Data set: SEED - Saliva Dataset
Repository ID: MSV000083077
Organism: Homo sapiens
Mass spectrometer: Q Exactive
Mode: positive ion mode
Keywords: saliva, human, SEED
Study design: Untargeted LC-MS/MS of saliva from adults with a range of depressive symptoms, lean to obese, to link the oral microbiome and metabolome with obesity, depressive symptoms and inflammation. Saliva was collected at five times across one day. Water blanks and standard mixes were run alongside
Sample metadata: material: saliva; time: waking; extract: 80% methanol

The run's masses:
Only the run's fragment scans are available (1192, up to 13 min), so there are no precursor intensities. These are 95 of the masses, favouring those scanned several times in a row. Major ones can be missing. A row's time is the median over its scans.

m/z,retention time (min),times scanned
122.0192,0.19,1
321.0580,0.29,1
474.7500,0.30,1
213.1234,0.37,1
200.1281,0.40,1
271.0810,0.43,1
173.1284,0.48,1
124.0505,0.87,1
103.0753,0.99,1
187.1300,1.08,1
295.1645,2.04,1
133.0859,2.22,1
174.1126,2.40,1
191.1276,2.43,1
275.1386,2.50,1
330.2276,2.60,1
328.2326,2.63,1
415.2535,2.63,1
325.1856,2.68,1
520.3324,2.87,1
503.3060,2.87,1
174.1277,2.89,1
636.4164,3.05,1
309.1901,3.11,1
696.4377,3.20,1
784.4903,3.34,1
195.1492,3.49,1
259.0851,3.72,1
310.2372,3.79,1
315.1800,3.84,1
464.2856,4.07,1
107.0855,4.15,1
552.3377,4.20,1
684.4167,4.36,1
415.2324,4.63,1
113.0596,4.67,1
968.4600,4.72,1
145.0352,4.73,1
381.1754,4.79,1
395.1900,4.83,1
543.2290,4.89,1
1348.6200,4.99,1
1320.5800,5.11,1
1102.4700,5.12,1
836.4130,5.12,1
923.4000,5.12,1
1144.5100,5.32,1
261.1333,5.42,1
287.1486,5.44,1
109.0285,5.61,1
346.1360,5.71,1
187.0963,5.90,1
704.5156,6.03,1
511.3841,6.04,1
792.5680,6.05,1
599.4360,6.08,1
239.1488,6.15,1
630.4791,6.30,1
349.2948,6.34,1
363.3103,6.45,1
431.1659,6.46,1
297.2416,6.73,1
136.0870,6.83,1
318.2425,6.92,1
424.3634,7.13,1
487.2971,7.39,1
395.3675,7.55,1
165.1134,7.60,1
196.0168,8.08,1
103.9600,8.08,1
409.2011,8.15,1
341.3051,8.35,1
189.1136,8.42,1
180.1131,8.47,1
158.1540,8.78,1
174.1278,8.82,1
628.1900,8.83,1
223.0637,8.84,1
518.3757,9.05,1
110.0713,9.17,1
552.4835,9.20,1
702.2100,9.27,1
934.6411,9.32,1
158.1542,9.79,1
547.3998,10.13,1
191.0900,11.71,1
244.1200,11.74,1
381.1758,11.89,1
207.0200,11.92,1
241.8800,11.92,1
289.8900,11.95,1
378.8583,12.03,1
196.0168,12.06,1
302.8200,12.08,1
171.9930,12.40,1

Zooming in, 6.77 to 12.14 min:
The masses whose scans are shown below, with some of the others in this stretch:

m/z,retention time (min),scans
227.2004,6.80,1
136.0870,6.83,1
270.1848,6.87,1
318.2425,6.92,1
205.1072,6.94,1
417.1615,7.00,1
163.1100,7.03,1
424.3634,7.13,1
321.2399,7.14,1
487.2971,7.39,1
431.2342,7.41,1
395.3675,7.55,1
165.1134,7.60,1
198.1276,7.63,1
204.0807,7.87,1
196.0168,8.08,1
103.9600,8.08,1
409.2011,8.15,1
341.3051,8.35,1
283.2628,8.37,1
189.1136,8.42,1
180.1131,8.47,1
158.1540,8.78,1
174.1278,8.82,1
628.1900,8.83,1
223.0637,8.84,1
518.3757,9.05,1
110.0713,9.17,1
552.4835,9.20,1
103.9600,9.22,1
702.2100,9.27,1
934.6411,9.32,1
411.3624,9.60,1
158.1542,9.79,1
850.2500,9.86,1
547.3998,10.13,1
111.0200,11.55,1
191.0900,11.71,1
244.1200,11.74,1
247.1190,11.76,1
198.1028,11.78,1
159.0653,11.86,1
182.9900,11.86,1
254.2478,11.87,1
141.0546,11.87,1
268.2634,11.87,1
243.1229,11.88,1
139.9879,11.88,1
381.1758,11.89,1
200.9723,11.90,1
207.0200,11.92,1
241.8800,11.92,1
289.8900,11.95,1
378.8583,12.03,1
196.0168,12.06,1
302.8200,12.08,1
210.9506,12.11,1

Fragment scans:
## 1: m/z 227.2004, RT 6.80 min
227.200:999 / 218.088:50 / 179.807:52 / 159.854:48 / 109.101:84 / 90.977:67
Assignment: Best ion formula, uncertain: C14H27O2+.

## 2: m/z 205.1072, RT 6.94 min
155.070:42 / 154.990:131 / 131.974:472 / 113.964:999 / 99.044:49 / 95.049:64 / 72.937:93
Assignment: Best ion formula, uncertain: C9H17O5+. Another ion of the same compound would help confirm this. Some main peaks are unassigned, so the spectrum may be mixed.

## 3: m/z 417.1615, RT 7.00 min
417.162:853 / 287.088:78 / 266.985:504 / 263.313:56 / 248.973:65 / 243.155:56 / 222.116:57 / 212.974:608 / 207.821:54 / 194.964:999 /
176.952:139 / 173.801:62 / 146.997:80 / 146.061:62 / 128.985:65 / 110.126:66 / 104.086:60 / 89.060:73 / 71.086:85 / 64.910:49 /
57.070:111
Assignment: Small ions: 89.060 C4H9O2+, 71.086 C5H11+, 57.070 C4H9+.

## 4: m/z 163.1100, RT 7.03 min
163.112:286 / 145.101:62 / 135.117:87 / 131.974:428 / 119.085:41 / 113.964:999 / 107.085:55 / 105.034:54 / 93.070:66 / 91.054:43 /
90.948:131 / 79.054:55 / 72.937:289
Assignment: Small ions: 145.101 C11H13+, 135.117 C10H15+, 107.085 C8H11+, 93.070 C7H9+, 79.054 C6H7+.

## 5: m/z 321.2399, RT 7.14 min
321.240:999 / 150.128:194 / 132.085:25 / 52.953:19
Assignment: Ion formula C18H34NaO3+; adduct and structure open. Another ion of the same compound would help confirm this.

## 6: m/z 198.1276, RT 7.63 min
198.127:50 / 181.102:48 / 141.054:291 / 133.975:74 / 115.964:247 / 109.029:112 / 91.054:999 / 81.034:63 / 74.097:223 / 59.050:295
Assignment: Ion formula C14H16N+; adduct and structure open.

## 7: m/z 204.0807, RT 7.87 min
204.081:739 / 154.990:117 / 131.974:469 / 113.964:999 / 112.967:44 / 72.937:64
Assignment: Ion formula C15H10N+; adduct and structure open. May be an in-source fragment. Some main peaks are unassigned, so the spectrum may be mixed.

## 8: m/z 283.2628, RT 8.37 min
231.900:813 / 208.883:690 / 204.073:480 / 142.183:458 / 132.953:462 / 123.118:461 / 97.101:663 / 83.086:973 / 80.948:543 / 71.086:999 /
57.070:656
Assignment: Best ion formula, uncertain: C18H35O2+. (p = 0.87).
Candidates, with the chance of each: 6-tridecyloxan-2-one, CCCCCCCCCCCCCC1CCCC(=O)O1 as [M+H]+: 0.07; 2-hydroxyoctadecanoate, CCCCCCCCCCCCCCCCC(O)C(=O)O as [M+H-H2O]+: 0.05; 5E-Hexadecenyl acetate, CCCCCCCCCCC=CCCCCOC(C)=O as [M+H]+: 0.03; other: 0.85
Peaks: 57.070 C4H9+; 71.086 C5H11+; 83.086 C6H11+; 97.101 C7H13+; 123.118 C9H15+

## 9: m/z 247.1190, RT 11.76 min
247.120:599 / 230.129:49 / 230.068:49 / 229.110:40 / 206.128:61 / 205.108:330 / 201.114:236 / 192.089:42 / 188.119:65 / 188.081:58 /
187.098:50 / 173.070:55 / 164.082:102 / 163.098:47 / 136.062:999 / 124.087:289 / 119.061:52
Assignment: Ion formula C12H15N4O2+; adduct and structure open. A better scan would help confirm this.

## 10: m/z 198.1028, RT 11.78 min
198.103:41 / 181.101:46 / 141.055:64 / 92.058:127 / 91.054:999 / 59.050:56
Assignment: Small ions: 91.054 C7H7+, 59.050 C3H7O+.

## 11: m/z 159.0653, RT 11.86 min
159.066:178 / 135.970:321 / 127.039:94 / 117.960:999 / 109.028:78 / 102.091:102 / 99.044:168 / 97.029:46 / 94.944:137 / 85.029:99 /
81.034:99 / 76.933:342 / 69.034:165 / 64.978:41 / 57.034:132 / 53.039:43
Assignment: C7H11O4+; most likely C7H10O4 as [M+H]+. No structure assigned.

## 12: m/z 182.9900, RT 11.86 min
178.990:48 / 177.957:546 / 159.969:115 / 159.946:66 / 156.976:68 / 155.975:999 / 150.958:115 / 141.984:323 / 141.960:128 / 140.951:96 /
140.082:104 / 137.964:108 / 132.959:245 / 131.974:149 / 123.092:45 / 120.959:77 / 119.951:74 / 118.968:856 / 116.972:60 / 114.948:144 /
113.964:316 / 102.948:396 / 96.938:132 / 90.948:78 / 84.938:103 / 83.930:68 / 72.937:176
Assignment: Likely inorganic or metal-containing ion. (p = 0.80)

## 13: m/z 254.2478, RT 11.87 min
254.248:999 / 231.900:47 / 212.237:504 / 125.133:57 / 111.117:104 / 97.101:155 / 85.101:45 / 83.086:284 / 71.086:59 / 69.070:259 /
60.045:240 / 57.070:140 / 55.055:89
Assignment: C16H32NO+; most likely C16H31NO as [M+H]+. No structure assigned. (p = 0.82).
Peaks: 55.055 C4H7+; 57.070 C4H9+; 60.045 C2H6NO+; 69.070 C5H9+; 71.086 C5H11+; 83.086 C6H11+; 85.101 C6H13+; 97.101 C7H13+; 111.117 C8H15+; 125.133 C9H17+; 212.237 C14H30N+ (loss of C2H2O); 254.248 C16H32NO+ precursor

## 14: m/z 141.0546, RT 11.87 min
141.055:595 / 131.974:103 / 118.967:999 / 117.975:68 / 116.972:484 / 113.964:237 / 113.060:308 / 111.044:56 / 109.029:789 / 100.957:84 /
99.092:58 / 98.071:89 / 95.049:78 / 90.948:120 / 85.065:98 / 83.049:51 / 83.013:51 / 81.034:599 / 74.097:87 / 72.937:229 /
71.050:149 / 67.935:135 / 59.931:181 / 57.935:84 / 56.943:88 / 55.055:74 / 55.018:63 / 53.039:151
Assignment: C7H9O3+; most likely C7H8O3 as [M+H]+. No structure assigned.

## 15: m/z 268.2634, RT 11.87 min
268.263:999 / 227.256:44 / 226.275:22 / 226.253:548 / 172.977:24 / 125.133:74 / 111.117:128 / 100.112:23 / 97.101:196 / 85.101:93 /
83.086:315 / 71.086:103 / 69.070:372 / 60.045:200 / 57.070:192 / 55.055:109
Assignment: Best ion formula, uncertain: C17H34NO+. (p = 0.88).
Peaks: 55.055 C4H7+; 57.070 C4H9+; 60.045 C2H6NO+; 69.070 C5H9+; 71.086 C5H11+; 83.086 C6H11+; 85.101 C6H13+; 97.101 C7H13+; 100.112 C6H14N+; 111.117 C8H15+; 125.133 C9H17+; 226.253 C15H32N+ (loss of C2H2O); 268.263 C17H34NO+ precursor

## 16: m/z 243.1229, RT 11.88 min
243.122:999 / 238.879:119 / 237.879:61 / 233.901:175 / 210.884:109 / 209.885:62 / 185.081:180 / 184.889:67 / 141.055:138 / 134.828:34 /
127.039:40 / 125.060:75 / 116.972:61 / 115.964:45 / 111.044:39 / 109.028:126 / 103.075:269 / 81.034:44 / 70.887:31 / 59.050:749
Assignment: Candidate ion formulas, none certain: C12H19O5+, score 0.67. If right, neutral C12H18O5, [M+H]+. Under C12H19O5+: assigned product ions: 185.081 C9H13O4+, 141.055 C7H9O3+, 127.039 C6H7O3+, 125.060 C7H9O2+, 111.044 C6H7O2+, 109.028 C6H5O2+, 103.075 C5H11O2+, 81.034 C5H5O+, 59.050 C3H7O+.

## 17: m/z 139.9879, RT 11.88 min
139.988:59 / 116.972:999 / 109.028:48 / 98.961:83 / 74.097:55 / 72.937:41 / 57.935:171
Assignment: Reads as nickel adduct ion (NiC4H6N2+). (p = 0.60)

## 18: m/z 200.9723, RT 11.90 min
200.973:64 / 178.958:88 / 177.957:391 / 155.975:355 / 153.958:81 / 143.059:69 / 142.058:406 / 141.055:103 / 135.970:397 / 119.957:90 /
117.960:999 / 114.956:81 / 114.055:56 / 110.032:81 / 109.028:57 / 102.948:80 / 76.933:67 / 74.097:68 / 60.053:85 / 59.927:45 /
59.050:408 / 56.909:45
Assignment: Likely inorganic or metal-containing ion. (p = 0.80)

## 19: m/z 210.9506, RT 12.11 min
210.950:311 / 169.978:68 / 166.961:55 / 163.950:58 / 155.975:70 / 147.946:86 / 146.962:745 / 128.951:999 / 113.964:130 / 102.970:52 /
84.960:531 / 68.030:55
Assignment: Likely inorganic or metal-containing ion. (p = 0.80)

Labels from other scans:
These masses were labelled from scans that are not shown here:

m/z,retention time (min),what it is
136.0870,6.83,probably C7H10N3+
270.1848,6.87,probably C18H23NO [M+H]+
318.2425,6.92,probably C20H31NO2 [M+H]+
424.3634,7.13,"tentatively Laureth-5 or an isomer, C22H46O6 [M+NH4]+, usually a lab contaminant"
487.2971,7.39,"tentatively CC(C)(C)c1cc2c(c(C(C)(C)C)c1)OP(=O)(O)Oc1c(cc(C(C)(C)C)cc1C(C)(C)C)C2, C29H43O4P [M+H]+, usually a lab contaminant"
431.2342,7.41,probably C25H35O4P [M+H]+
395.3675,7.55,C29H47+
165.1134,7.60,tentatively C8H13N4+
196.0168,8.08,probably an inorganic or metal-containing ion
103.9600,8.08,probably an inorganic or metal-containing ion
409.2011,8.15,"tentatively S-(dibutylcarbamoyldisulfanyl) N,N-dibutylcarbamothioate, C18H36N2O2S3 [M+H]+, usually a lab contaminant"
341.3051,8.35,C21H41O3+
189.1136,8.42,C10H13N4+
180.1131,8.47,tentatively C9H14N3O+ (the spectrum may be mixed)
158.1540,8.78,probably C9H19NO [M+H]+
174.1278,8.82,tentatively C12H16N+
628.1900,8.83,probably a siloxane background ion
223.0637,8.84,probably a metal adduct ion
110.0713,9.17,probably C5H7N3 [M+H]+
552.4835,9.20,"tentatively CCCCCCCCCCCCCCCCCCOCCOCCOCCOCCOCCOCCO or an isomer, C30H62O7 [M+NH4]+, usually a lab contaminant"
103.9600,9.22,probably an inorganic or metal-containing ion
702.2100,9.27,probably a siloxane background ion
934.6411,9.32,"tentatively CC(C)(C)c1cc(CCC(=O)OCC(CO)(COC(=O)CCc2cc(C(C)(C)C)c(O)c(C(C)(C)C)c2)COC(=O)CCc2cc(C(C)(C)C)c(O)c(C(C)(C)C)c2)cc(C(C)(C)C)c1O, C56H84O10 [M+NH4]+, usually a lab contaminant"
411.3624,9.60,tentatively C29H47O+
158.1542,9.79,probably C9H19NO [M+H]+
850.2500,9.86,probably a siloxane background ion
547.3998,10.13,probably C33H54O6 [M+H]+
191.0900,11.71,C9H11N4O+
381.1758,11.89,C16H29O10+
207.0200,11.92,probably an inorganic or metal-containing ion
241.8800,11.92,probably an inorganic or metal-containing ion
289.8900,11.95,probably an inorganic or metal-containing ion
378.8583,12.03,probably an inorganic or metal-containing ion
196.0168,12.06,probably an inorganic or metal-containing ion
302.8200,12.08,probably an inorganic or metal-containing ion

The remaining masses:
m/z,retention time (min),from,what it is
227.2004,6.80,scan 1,tentatively C14H27O2+
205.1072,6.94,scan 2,tentatively C9H17O5+ (the spectrum may be mixed)
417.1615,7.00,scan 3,no label
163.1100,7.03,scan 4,no label
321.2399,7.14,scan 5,probably C18H34NaO3+
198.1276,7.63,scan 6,probably C14H16N+
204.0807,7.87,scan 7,probably C15H10N+ (the spectrum may be mixed)
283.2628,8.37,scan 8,tentatively C18H35O2+
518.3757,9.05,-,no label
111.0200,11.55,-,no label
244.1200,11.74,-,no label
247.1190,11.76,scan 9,probably C12H15N4O2+
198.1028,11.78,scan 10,no label
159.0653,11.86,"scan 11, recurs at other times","probably C7H10O4 [M+H]+ (perhaps background, or a peak's tail)"
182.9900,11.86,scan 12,probably an inorganic or metal-containing ion
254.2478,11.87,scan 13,probably C16H31NO [M+H]+
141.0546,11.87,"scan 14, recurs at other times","probably C7H8O3 [M+H]+ (perhaps background, or a peak's tail)"
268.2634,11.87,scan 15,tentatively C17H34NO+
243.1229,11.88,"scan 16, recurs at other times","no label (perhaps background, or a peak's tail)"
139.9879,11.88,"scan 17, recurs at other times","probably a nickel adduct ion (perhaps background, or a peak's tail)"
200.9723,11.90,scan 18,probably an inorganic or metal-containing ion
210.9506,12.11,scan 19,probably an inorganic or metal-containing ion